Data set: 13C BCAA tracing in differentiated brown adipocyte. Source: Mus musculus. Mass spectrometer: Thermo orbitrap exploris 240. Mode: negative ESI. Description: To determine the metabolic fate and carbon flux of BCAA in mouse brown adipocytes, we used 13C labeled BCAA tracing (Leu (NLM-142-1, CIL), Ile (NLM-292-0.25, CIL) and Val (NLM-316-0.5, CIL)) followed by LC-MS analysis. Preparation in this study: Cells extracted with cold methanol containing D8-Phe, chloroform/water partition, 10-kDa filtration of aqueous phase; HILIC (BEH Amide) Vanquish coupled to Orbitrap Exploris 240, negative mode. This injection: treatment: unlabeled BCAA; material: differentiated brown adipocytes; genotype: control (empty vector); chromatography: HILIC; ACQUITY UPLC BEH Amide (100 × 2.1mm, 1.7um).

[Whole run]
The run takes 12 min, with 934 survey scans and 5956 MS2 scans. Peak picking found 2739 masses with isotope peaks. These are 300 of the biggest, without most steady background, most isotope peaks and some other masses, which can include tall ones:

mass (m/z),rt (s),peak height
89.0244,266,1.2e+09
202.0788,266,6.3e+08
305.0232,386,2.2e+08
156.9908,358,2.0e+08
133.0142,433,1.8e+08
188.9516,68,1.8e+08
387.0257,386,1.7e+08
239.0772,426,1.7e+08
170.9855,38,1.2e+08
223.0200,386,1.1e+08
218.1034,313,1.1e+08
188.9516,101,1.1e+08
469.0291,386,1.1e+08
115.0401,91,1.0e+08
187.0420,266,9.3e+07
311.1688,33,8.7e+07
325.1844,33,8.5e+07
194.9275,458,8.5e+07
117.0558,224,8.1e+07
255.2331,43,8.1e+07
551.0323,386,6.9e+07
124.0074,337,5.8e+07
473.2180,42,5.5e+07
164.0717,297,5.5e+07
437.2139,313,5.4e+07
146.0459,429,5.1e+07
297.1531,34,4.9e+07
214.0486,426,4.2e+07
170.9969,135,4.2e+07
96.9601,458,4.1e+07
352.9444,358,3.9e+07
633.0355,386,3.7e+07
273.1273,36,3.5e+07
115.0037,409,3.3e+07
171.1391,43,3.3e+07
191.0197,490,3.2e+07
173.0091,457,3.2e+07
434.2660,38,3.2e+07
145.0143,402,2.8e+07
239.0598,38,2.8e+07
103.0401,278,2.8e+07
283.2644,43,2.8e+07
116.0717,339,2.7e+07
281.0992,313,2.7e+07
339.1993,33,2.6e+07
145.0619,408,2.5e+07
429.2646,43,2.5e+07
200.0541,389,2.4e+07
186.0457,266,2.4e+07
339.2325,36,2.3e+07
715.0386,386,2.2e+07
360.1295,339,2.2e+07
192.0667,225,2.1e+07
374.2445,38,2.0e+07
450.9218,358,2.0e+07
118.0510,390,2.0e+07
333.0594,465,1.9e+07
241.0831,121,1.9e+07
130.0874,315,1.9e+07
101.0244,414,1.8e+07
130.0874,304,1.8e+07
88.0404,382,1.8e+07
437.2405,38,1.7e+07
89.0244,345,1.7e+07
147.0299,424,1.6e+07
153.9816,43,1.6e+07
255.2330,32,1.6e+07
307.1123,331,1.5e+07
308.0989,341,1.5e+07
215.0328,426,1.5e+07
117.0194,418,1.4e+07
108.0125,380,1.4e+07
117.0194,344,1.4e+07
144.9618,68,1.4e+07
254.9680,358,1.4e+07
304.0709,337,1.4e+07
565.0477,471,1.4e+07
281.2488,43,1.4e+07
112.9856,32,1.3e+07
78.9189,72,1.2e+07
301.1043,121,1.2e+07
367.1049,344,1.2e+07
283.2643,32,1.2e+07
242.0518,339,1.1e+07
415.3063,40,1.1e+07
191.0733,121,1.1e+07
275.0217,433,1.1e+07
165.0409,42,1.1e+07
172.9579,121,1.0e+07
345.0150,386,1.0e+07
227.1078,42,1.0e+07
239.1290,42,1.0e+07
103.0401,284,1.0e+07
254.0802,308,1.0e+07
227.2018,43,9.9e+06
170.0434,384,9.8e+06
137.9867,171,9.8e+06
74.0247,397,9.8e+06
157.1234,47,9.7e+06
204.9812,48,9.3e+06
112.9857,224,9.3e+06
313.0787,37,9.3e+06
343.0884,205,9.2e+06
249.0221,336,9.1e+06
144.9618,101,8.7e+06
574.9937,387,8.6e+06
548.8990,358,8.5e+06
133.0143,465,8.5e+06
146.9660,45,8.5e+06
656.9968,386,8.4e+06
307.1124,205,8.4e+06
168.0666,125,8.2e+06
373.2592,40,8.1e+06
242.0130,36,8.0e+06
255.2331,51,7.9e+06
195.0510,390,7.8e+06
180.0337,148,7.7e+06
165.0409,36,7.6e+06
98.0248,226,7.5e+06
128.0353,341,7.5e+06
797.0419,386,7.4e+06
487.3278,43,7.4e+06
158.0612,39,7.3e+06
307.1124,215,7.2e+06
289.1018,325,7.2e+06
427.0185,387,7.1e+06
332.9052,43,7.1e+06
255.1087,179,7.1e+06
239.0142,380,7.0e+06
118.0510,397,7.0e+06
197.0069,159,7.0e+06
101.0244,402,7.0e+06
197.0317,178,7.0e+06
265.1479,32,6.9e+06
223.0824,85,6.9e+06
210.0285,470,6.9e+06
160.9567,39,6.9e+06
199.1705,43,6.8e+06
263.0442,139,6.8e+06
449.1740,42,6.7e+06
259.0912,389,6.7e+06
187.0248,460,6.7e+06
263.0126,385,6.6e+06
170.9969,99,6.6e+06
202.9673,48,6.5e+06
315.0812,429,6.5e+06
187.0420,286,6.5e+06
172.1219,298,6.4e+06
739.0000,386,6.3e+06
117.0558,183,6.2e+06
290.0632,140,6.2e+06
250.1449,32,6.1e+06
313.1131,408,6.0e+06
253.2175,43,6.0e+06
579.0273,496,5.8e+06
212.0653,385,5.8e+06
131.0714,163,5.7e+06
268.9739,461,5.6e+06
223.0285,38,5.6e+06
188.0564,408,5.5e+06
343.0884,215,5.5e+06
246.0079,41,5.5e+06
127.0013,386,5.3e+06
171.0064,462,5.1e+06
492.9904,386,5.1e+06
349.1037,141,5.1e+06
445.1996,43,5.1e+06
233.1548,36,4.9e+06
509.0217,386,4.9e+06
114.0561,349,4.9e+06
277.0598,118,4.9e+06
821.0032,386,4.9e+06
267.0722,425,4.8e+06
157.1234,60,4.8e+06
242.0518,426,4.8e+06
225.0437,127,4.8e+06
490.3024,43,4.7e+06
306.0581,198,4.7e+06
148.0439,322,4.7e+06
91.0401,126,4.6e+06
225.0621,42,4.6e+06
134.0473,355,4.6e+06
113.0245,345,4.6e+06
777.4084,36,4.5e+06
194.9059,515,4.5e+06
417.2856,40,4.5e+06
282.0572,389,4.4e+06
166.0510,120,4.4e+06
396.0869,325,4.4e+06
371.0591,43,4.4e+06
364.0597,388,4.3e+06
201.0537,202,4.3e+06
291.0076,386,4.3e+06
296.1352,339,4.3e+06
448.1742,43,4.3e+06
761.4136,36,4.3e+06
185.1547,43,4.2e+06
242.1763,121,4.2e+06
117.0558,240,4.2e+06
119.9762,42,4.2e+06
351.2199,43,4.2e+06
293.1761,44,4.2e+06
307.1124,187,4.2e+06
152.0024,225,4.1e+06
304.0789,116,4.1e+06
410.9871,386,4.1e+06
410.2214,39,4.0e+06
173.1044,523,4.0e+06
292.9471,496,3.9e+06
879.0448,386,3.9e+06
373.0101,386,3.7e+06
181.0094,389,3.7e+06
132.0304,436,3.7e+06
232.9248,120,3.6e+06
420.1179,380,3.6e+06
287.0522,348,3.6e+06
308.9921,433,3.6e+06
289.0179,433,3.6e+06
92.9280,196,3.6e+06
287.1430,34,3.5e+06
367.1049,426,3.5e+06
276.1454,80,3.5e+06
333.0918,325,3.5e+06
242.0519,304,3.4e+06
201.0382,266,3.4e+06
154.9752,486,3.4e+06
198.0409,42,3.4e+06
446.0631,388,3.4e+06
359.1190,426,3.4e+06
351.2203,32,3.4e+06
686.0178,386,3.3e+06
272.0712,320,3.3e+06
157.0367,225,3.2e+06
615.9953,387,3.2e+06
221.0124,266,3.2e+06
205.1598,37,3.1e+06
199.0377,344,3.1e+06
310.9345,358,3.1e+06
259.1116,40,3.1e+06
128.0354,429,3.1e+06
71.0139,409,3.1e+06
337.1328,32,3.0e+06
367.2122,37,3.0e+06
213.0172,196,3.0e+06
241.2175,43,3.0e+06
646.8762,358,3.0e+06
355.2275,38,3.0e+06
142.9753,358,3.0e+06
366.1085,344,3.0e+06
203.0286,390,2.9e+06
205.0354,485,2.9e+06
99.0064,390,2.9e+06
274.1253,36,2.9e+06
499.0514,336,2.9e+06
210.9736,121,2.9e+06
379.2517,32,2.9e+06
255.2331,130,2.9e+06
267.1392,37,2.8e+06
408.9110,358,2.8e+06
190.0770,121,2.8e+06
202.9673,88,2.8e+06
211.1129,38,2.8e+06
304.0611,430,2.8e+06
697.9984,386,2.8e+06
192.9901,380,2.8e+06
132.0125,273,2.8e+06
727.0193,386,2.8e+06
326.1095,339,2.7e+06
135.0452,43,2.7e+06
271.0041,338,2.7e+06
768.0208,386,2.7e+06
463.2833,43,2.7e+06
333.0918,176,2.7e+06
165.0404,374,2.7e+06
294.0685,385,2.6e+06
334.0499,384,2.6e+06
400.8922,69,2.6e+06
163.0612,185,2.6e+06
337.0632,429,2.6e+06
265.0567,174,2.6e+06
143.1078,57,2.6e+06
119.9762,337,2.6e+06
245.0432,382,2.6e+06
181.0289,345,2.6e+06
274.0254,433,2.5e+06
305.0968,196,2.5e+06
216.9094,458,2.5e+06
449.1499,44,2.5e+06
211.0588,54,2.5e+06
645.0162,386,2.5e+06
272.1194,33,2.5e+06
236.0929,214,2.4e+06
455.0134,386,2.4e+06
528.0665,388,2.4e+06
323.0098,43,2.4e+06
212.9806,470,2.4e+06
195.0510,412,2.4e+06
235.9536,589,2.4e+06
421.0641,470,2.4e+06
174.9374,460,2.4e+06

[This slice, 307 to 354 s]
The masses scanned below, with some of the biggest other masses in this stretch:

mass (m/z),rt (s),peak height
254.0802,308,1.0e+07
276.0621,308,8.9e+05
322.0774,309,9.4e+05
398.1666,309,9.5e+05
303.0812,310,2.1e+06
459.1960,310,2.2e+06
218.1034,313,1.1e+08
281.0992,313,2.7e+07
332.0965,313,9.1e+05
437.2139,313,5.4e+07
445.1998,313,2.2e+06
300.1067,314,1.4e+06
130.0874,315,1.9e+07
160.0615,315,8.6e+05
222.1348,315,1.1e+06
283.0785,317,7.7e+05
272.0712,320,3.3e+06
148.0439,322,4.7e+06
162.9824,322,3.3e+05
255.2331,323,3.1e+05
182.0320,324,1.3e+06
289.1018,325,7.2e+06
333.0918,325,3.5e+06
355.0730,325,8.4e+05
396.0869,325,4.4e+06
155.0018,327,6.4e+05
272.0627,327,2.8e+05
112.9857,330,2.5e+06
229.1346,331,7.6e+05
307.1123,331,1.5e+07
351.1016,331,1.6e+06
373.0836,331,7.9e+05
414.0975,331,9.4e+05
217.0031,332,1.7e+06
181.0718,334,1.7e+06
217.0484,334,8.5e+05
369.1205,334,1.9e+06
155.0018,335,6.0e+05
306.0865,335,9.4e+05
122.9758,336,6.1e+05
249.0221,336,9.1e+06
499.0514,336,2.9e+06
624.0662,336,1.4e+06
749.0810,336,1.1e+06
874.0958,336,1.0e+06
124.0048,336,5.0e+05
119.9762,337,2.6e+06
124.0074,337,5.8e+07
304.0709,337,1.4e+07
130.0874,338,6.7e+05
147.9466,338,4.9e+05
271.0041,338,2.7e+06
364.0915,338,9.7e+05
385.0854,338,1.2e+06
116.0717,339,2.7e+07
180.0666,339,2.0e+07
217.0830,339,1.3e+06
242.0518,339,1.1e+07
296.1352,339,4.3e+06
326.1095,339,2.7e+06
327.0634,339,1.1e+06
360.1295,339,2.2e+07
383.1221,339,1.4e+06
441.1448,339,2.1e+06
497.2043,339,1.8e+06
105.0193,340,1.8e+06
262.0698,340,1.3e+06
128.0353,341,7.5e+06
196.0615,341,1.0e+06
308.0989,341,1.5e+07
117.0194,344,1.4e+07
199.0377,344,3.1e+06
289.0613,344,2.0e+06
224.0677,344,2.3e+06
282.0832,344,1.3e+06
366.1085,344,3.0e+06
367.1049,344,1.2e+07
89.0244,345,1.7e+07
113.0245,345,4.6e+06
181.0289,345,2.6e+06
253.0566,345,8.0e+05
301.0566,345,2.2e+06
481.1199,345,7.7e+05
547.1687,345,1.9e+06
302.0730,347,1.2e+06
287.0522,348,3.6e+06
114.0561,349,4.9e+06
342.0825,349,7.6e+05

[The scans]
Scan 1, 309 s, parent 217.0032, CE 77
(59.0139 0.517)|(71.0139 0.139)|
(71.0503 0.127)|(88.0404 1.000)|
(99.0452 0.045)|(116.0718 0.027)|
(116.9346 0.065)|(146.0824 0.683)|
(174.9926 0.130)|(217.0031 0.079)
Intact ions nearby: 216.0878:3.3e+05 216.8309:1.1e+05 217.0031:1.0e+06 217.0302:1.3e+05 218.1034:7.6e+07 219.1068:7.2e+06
Mass differences fit C2H2O to 174.9926. Low-mass fragments fit 71.0139 C3H3O2-, 59.0139 C2H3O2-. Formula: undetermined. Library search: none.

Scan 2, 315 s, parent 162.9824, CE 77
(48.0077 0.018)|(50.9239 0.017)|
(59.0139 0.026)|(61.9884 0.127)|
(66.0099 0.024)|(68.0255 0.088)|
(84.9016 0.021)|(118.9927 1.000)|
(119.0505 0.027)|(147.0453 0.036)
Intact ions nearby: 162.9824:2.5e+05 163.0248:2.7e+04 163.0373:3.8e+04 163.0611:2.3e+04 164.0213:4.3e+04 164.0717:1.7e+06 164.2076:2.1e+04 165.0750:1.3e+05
Ion formula probably C3F5O2-. (p = 0.87).
Peak formulas, by exact mass: 118.9927: C2F5- (CO2 lost)

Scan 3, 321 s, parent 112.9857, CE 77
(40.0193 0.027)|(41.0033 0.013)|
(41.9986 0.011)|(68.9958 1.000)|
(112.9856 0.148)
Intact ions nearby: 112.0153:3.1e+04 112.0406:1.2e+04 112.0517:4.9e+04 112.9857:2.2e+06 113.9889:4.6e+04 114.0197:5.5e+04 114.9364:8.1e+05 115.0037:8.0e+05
[M-H]- of C2HF3O2, probably Trifluoroacetic acid, O=C(O)C(F)(F)F. (p = 0.82). Likely class: Carboxylic acids and derivatives.
Peak formulas, by exact mass: 112.9856: C2F3O2- precursor; 68.9958: CF3- (CO2 lost)
Candidates for C2HF3O2 [M-H]-, with the chance of each: 0.82 Trifluoroacetic acid, O=C(O)C(F)(F)F; 0.18 other

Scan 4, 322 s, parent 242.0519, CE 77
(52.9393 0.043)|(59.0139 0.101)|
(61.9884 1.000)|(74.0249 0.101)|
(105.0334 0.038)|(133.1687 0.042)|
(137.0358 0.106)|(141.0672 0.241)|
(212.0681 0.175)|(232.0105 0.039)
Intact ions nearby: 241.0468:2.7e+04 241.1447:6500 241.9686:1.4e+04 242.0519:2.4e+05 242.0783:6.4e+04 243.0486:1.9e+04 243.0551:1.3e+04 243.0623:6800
Mass differences fit C6H12O6 to 61.9884. Candidate ion formulas, none certain: C6H12NO9-, score 0.76. Under C6H12NO9-: peaks explained: 74.0249 C2H4NO2-, 59.0139 C2H3O2-. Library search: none.

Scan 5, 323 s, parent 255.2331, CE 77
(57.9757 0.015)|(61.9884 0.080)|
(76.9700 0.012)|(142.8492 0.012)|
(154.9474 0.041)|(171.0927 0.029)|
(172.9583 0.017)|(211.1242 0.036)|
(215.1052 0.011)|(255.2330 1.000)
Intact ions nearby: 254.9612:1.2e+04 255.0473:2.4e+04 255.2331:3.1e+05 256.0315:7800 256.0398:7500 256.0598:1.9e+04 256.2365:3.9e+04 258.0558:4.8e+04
Ion formula C16H31O2-; adduct and structure open.

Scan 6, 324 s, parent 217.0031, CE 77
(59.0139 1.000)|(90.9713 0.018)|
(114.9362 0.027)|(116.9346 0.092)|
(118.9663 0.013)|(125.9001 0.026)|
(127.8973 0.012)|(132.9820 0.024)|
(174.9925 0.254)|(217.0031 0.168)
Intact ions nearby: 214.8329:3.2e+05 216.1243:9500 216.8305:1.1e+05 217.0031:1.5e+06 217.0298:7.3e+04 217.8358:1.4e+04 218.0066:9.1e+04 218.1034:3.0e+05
Mass differences fit C2H2O to 174.9925. Low-mass fragments fit 59.0139 C2H3O2-. Formula: undetermined. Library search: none.

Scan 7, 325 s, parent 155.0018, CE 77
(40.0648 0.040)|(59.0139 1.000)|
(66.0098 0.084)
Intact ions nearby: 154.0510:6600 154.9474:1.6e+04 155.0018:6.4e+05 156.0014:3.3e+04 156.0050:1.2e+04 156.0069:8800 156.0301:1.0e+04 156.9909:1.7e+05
Ion formula probably C3H7O5S-. A better scan would help confirm this. (p = 0.82).
Peak formulas, by exact mass: 59.0139: C2H3O2- (CH4O3S lost)

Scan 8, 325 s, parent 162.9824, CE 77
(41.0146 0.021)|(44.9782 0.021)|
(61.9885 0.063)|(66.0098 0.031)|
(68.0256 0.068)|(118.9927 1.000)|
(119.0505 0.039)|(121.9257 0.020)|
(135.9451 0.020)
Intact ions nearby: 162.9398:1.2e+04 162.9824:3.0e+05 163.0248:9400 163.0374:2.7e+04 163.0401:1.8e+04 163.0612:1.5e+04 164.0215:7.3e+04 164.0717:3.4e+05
Likely PFPrA, O=C(O)C(F)(F)C(F)(F)F or a close isomer (C3HF5O2, [M-H]-). (p = 0.86).
Peak formulas, by exact mass: 118.9927: C2F5- (CO2 lost)
Candidates for C3HF5O2 [M-H]-, with the chance of each: 0.45 PFPrA, O=C(O)C(F)(F)C(F)(F)F; 0.55 other

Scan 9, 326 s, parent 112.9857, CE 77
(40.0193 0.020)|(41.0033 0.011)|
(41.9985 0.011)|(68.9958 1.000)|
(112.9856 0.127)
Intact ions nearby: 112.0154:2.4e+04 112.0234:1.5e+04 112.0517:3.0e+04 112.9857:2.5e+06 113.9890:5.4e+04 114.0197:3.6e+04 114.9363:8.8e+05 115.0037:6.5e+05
[M-H]- of C2HF3O2, probably Trifluoroacetic acid, O=C(O)C(F)(F)F. (p = 0.82). Likely class: Carboxylic acids and derivatives.
Peak formulas, by exact mass: 112.9856: C2F3O2- precursor; 68.9958: CF3- (CO2 lost)
Candidates for C2HF3O2 [M-H]-, with the chance of each: 0.82 Trifluoroacetic acid, O=C(O)C(F)(F)F; 0.18 other

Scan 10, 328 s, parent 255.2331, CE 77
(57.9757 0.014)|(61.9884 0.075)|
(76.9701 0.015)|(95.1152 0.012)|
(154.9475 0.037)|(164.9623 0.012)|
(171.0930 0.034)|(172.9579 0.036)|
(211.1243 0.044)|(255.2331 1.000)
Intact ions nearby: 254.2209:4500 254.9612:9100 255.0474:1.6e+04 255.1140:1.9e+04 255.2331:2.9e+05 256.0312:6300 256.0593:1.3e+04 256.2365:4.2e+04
Ion formula C16H31O2-; adduct and structure open.

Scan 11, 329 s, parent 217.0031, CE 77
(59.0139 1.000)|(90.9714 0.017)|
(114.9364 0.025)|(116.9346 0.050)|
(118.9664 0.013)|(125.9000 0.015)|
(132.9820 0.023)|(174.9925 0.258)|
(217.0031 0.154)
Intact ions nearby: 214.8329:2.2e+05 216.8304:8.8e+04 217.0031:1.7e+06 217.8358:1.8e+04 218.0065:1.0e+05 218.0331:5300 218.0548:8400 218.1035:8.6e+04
Mass differences fit C2H2O to 174.9925. Low-mass fragments fit 59.0139 C2H3O2-. Candidate ion formulas, none certain: C4H11O6P2-, score 0.09. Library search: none.

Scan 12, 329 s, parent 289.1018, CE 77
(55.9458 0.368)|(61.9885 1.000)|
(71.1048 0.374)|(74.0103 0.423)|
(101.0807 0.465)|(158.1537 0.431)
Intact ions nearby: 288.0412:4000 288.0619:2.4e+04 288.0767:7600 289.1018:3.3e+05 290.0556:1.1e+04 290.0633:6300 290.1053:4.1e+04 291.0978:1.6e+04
Ion formula C15H17N2O2S-; adduct and structure open. Another ion of the same compound would help confirm this. Much of the strong signal is not assigned to this ion.

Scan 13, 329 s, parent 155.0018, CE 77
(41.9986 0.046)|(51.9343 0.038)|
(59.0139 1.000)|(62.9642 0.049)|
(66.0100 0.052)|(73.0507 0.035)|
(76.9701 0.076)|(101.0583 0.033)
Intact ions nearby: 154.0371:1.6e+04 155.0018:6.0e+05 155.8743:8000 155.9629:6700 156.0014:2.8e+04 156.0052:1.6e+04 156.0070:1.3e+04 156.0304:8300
Ion formula probably C3H7O5S-. A better scan would help confirm this. (p = 0.82).
Peak formulas, by exact mass: 76.9701: CHO2S- (C2H6O3 lost); 59.0139: C2H3O2- (CH4O3S lost)

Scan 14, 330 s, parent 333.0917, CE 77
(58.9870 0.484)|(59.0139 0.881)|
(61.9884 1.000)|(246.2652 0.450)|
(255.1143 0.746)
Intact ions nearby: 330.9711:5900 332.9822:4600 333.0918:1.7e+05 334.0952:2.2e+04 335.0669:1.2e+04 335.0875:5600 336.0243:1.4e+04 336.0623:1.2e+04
Ion formula probably C16H17N2O4S-. A better scan would help confirm this. (p = 0.76).
Peak formulas, by exact mass: 255.1143: C15H15N2O2- (CH2O2S lost); 59.0139: C2H3O2-

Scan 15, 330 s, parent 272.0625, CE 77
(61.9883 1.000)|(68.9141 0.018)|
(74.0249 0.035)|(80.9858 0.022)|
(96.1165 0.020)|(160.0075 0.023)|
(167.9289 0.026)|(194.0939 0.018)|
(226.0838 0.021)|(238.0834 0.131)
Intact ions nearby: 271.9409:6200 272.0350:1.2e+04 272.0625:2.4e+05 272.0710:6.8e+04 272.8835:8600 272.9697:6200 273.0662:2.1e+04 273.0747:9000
Candidate ion formulas, none certain: C7H14NO10-, score 0.60. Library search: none.

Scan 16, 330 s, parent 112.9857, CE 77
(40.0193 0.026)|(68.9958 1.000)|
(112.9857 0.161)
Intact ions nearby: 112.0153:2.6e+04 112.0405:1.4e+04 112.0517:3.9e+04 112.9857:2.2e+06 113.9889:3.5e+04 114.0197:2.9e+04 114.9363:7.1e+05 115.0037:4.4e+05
[M-H]- of C2HF3O2, probably Trifluoroacetic acid, O=C(O)C(F)(F)F. (p = 0.77). Likely class: Carboxylic acids and derivatives.
Peak formulas, by exact mass: 112.9857: C2F3O2- precursor; 68.9958: CF3- (CO2 lost)
Candidates for C2HF3O2 [M-H]-, with the chance of each: 0.77 Trifluoroacetic acid, O=C(O)C(F)(F)F; 0.23 other

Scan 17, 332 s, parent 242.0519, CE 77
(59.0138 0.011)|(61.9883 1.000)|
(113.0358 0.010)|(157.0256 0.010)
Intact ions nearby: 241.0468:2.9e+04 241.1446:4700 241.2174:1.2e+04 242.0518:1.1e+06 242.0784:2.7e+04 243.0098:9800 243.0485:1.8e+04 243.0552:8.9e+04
Ion formula probably C6H12NO9-. A better scan would help confirm this. (p = 0.80)

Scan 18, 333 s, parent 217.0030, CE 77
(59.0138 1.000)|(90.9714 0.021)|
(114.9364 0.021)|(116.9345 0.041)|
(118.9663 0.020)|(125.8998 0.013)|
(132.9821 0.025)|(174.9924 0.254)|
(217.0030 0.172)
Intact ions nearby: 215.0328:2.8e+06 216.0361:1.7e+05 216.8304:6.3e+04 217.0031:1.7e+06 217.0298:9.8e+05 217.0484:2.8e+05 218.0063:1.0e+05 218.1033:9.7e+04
Mass differences fit C2H2O to 174.9924. Low-mass fragments fit 59.0138 C2H3O2-. Candidate ion formulas, none certain: C4H11O6P2-, score 0.10. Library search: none.

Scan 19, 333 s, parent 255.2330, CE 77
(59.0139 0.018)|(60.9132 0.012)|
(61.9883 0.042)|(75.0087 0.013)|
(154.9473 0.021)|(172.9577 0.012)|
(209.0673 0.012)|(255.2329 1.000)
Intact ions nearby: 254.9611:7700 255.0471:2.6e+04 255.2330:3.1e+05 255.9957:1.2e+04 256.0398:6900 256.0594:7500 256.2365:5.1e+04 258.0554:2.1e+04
Ion formula C16H31O2-; adduct and structure open.

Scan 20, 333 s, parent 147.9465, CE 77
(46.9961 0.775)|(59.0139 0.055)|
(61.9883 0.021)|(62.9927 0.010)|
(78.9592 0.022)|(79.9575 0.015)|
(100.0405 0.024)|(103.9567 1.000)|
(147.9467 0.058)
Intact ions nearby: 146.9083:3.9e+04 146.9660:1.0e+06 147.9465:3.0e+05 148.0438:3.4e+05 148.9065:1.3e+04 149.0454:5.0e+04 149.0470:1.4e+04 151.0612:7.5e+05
Mass differences fit CO2 to 103.9567. Formula: undetermined. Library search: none. The spectrum may be mixed.

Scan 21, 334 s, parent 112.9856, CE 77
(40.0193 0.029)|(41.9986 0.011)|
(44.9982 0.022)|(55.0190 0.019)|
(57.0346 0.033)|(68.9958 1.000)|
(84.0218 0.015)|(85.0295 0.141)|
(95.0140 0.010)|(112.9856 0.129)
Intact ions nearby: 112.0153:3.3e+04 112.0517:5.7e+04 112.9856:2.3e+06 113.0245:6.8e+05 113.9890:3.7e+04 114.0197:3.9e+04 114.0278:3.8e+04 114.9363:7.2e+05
[M-H]- of C2HF3O2, probably Trifluoroacetic acid, O=C(O)C(F)(F)F. (p = 0.78). Likely class: Carboxylic acids and derivatives. A better scan would help confirm this.
Peak formulas, by exact mass: 112.9856: C2F3O2- precursor; 68.9958: CF3- (CO2 lost)
Candidates for C2HF3O2 [M-H]-, with the chance of each: 0.78 Trifluoroacetic acid, O=C(O)C(F)(F)F; 0.22 other

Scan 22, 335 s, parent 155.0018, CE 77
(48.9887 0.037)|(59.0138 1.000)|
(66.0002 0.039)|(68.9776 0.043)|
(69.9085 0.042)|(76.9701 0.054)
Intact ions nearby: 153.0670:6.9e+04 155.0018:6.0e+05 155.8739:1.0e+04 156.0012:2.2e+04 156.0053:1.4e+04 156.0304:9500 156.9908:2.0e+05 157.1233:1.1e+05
Ion formula probably C3H7O5S-. A better scan would help confirm this. (p = 0.82).
Peak formulas, by exact mass: 76.9701: CHO2S- (C2H6O3 lost); 59.0138: C2H3O2- (CH4O3S lost)

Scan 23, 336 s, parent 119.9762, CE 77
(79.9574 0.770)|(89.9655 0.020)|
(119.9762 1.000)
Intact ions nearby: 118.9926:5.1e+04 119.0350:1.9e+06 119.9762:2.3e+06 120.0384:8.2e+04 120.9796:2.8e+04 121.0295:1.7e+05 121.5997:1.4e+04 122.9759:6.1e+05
Likely formula C2H3NO3S ([M-H]-, ion C2H2NO3S-). (p = 0.99).
Candidates for C2H3NO3S [M-H]-, with the chance of each: 0.44 cyanomethanesulfonic acid, N#CCS(=O)(=O)O; 0.03 1H-azirine-2-sulfonic acid, O=S(=O)(O)C1=CN1; 0.53 other

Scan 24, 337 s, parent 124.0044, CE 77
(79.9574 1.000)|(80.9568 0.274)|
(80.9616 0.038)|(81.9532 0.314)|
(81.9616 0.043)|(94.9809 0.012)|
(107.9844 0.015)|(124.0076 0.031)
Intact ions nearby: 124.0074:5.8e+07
Likely inorganic or metal-containing ion. (p = 0.80)

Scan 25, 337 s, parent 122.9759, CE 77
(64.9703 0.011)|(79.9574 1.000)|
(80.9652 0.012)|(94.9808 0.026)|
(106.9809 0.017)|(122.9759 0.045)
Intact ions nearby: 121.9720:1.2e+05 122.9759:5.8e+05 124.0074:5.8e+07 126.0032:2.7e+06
Likely formula C2H4O4S ([M-H]-, ion C2H3O4S-). (p = 0.99). Likely class: Organic sulfonic acids and derivatives.
Candidates for C2H4O4S [M-H]-, with the chance of each: 0.48 Sulfoacetaldehyde, O=CCS(=O)(=O)O; 0.04 oxirane-2-sulfonic acid, O=S(=O)(O)C1CO1; 0.48 other

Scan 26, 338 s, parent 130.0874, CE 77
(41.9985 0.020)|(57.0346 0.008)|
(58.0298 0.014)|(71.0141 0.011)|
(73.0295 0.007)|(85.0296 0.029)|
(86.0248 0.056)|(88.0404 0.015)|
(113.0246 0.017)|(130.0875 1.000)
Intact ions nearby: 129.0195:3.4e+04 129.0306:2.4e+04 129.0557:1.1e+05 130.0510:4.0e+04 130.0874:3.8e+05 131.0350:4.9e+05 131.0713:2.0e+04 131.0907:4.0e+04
Ion formula probably C6H12NO2-. The call may need more than this one scan. (p = 0.84).
Peak formulas, by exact mass: 130.0875: C6H12NO2- precursor; 88.0404: C3H6NO2- (C3H6 lost); 86.0248: C3H4NO2- (C3H8 lost); 85.0296: C4H5O2- (C2H7N lost); 73.0295: C3H5O2- (C3H7N lost); 71.0141: C3H3O2- (C3H9N lost); 58.0298: C2H4NO- (C4H8O lost); 57.0346: C3H5O- (C3H7NO lost); 41.9985: CNO- (C5H12O lost)

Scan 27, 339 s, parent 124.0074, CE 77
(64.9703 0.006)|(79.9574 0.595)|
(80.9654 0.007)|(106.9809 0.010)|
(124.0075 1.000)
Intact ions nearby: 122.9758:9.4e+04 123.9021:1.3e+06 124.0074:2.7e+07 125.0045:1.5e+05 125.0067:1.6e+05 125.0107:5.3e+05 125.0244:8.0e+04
Best structure, with high confidence: Taurine, NCCS(=O)(=O)O (C2H7NO3S, [M-H]-). (p = 0.93). Likely class: Organic sulfonic acids and derivatives.
Candidates for C2H7NO3S [M-H]-, with the chance of each: 0.93 Taurine, NCCS(=O)(=O)O; 0.07 other

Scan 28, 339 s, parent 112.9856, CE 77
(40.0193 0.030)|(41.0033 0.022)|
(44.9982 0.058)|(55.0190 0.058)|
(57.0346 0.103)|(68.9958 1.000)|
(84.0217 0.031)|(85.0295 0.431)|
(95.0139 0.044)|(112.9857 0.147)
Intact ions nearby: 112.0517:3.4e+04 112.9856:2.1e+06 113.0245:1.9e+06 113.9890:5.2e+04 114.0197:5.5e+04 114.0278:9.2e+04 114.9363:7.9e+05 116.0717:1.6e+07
[M-H]- of C2HF3O2; a weak lead is Trifluoroacetic acid, O=C(O)C(F)(F)F or something close to it. (p = 0.52). Likely class: Carboxylic acids and derivatives.
Peak formulas, by exact mass: 112.9857: C2F3O2- precursor; 68.9958: CF3- (CO2 lost)
Candidates for C2HF3O2 [M-H]-, with the chance of each: 0.47 Trifluoroacetic acid, O=C(O)C(F)(F)F; 0.53 other

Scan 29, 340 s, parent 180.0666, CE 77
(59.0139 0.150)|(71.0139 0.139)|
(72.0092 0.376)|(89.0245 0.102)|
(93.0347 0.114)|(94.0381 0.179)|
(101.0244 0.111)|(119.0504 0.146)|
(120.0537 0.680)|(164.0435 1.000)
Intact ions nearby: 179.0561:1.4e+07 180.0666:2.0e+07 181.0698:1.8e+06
Ion formula C9H10NO3-; adduct and structure open. Much of the strong signal is not assigned to this ion.

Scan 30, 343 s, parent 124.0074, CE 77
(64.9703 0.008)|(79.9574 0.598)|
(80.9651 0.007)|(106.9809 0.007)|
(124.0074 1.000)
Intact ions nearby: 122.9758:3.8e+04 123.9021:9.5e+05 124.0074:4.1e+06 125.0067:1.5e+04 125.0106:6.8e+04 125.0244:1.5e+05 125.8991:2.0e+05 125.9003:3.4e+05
Best structure, with high confidence: Taurine, NCCS(=O)(=O)O (C2H7NO3S, [M-H]-). (p = 0.97). Likely class: Organic sulfonic acids and derivatives.
Candidates for C2H7NO3S [M-H]-, with the chance of each: 0.97 Taurine, NCCS(=O)(=O)O; 0.03 other

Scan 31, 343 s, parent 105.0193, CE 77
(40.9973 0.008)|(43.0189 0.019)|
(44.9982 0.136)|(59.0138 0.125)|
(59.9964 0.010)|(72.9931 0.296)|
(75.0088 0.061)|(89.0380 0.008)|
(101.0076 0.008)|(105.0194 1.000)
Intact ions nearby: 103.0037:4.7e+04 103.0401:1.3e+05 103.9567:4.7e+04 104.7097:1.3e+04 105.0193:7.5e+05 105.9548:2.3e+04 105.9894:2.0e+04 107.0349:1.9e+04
Ion formula C3H5O4-; adduct and structure open. (p = 1.00). Likely class: Organooxygen compounds.
Peak formulas, by exact mass: 105.0194: C3H5O4- precursor; 75.0088: C2H3O3- (CH2O lost); 72.9931: C2HO3- (CH4O lost); 59.0138: C2H3O2- (CH2O2 lost); 44.9982: CHO2- (C2H4O2 lost); 43.0189: C2H3O- (CH2O3 lost)

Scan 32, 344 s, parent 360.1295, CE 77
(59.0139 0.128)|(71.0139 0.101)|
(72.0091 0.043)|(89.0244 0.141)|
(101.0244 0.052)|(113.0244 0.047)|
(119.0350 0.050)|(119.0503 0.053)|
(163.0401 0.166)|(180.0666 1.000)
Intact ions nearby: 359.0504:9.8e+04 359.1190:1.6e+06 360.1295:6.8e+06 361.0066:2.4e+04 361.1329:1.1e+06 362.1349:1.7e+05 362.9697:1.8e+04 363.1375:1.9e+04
Mass differences fit C6H12O6 to 180.0666. Candidate ion formulas, none certain: C15H22NO9-, score 0.89. If right, neutral C15H23NO9, [M-H]-. Under C15H22NO9-: fragments: 180.0666 C9H10NO3-, 163.0401 C9H7O3-, 119.0503 C8H7O-, 119.0350 C4H7O4-, 113.0244 C5H5O3-, 101.0244 C4H5O3-, 89.0244 C3H5O3-, 72.0091 C2H2NO2-, 71.0139 C3H3O2-, 59.0139 C2H3O2-. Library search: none.

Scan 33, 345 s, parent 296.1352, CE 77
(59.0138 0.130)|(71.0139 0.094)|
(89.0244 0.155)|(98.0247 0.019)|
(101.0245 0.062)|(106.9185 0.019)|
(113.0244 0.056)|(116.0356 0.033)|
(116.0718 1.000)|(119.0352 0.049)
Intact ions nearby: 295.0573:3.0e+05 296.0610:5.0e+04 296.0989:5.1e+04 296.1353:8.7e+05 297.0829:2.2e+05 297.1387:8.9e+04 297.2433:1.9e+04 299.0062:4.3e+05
Ion formula probably C11H22NO8-. (p = 0.66).
Peak formulas, by exact mass: 119.0352: C4H7O4-; 116.0718: C5H10NO2-; 113.0244: C5H5O3-; 101.0245: C4H5O3-; 89.0244: C3H5O3-; 71.0139: C3H3O2-; 59.0138: C2H3O2-

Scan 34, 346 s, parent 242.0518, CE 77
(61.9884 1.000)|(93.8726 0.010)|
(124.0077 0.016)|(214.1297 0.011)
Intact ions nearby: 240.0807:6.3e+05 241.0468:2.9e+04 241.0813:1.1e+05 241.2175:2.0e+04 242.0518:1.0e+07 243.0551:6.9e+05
Ion formula probably C6H12NO9-. A better scan would help confirm this. (p = 0.80)

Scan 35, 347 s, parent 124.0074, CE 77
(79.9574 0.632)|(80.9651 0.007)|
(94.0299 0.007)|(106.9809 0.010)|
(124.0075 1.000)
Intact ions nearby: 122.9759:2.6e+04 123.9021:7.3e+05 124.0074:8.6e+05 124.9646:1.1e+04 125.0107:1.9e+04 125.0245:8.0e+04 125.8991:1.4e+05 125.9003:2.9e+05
Best structure, with high confidence: Taurine, NCCS(=O)(=O)O (C2H7NO3S, [M-H]-). (p = 0.97). Likely class: Organic sulfonic acids and derivatives.
Candidates for C2H7NO3S [M-H]-, with the chance of each: 0.97 Taurine, NCCS(=O)(=O)O; 0.03 other

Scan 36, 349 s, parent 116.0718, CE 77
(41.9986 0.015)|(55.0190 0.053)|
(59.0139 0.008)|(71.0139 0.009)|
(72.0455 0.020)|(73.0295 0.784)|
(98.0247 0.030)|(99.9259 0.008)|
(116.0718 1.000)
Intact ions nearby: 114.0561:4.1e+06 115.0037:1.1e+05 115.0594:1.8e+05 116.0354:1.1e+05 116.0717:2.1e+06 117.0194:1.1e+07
Ion formula C5H10NO2-; adduct and structure open. (p = 1.00). Likely class: Carboxylic acids and derivatives.
Peak formulas, by exact mass: 116.0718: C5H10NO2- precursor; 73.0295: C3H5O2- (C2H5N lost); 55.0190: C3H3O- (C2H7NO lost)

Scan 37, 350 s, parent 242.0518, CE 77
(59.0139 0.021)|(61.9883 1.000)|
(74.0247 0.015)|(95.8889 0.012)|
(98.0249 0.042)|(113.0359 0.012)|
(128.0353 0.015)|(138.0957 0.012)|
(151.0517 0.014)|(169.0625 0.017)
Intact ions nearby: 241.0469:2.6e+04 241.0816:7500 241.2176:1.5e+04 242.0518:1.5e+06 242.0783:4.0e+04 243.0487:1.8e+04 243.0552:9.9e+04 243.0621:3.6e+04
Ion formula probably C6H12NO9-. (p = 0.78).
Peak formulas, by exact mass: 98.0249: C4H4NO2-

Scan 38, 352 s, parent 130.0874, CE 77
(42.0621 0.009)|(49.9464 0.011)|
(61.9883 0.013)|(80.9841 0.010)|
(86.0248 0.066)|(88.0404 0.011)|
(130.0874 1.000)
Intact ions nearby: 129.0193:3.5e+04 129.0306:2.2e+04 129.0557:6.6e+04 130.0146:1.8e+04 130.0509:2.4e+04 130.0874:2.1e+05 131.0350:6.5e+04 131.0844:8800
Ion formula C6H12NO2-; adduct and structure open. (p = 0.97).
Peak formulas, by exact mass: 130.0874: C6H12NO2- precursor; 88.0404: C3H6NO2- (C3H6 lost); 86.0248: C3H4NO2- (C3H8 lost)

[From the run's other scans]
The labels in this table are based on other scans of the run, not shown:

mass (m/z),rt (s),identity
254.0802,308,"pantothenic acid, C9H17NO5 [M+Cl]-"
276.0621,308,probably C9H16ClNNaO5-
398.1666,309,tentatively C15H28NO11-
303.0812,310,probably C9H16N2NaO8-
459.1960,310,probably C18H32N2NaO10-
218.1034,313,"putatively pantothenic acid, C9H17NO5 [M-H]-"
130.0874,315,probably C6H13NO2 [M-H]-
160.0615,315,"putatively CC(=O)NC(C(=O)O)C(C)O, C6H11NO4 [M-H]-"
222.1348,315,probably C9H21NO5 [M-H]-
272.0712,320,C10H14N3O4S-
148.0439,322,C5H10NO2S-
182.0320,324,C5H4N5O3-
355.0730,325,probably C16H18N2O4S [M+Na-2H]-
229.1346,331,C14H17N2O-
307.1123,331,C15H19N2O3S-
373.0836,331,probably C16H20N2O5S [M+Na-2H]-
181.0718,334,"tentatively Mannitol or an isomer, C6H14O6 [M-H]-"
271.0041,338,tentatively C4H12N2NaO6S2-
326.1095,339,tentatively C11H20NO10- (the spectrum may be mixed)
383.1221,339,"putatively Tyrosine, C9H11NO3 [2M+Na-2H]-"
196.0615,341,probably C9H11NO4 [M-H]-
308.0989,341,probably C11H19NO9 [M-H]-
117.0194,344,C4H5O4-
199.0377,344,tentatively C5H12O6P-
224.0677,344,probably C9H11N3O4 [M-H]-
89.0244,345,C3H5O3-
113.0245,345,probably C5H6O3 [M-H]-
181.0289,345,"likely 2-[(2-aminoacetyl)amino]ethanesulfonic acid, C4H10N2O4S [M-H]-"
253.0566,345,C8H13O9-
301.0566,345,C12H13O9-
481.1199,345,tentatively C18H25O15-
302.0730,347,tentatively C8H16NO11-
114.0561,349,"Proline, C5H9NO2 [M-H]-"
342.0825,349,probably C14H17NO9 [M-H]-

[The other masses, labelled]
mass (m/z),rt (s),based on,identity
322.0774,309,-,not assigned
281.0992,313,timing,probably [M+NO3]- of the molecule that gives 218.1034 (putatively pantothenic acid)
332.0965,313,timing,probably [M+CF3COO]- of the molecule that gives 218.1034 (putatively pantothenic acid)
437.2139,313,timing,probably [2M-H]- of the molecule that gives 218.1034 (putatively pantothenic acid)
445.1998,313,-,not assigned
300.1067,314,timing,probably [M-H+CH3COONa]- of the molecule that gives 218.1034 (putatively pantothenic acid)
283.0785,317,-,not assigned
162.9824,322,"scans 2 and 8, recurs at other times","likely PFPrA or an isomer, C3HF5O2 [M-H]- (perhaps background, or a peak's tail)"
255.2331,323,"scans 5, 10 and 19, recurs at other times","probably C16H31O2- (perhaps background, or a peak's tail)"
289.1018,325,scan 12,probably C15H17N2O2S- (the spectrum may be mixed)
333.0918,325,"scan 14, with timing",probably [M-H]- of the molecule that gives 355.0730 (C16H18N2O4S)
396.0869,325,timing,probably [M+NO3]- of the molecule that gives 355.0730 (C16H18N2O4S)
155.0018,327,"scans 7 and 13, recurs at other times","tentatively C3H7O5S- (perhaps background, or a peak's tail)"
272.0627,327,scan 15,not assigned
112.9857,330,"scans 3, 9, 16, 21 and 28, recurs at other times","likely Trifluoroacetic acid, C2HF3O2 [M-H]-, usually a lab contaminant (perhaps background, or a peak's tail)"
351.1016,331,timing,probably [M-H]- of the molecule that gives 373.0836 (C16H20N2O5S)
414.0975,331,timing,probably [M+NO3]- of the molecule that gives 373.0836 (C16H20N2O5S)
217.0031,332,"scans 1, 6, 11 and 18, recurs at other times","not assigned (perhaps background, or a peak's tail)"
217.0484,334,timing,probably [M+Cl]- of the molecule that gives 181.0718 (tentatively Mannitol or an isomer)
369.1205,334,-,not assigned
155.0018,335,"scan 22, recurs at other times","tentatively C3H7O5S- (perhaps background, or a peak's tail)"
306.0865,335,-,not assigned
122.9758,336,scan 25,probably C2H4O4S [M-H]-
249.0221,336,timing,probably [2M-H]- of the molecule that gives 124.0074 (Taurine)
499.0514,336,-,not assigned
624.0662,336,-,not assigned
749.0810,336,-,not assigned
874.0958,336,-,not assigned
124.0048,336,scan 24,probably an inorganic or metal-containing ion
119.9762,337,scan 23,probably C2H3NO3S [M-H]-
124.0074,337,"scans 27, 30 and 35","Taurine, C2H7NO3S [M-H]-"
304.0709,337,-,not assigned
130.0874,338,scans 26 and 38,tentatively C6H12NO2-
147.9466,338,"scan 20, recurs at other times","not assigned (perhaps background, or a peak's tail)"
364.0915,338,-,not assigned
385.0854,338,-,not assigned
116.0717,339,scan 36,C5H10NO2-
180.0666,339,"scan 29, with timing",probably [M-H]- of the molecule that gives 383.1221 (putatively Tyrosine)
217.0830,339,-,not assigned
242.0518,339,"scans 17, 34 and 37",tentatively C6H12NO9-
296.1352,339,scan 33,tentatively C11H22NO8-
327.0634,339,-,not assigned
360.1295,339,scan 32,not assigned
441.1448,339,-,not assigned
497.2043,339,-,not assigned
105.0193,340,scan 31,C3H5O4-
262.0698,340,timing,probably [M-H+CH3COONa]- of the molecule that gives 383.1221 (putatively Tyrosine)
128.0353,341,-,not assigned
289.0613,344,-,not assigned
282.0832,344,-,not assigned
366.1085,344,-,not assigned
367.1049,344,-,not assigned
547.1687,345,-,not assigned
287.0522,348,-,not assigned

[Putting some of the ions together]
- At 313 s, 5 masses probably come from one molecule, putatively pantothenic acid (C9H17NO5): 218.1034 [M-H]-, 281.0992 [M+NO3]-, 300.1067 [M-H+CH3COONa]-, 332.0965 [M+CF3COO]- and 437.2139 [2M-H]-.
- At 325 s, 3 masses probably come from one molecule, C16H18N2O4S: 355.0730 [M+Na-2H]-, 333.0918 [M-H]- and 396.0869 [M+NO3]-.
- At 331 s, 3 masses probably come from one molecule, C16H20N2O5S: 373.0836 [M+Na-2H]-, 351.1016 [M-H]- and 414.0975 [M+NO3]-.
- At 334 s, 2 masses probably come from one molecule, tentatively Mannitol or an isomer (C6H14O6): 181.0718 [M-H]- and 217.0484 [M+Cl]-.
- At 337 s, 2 masses probably come from one molecule, Taurine (C2H7NO3S): 124.0074 [M-H]- and 249.0221 [2M-H]-.
- At 339 s, 3 masses probably come from one molecule, putatively Tyrosine (C9H11NO3): 383.1221 [2M+Na-2H]-, 180.0666 [M-H]- and 262.0698 [M-H+CH3COONa]-.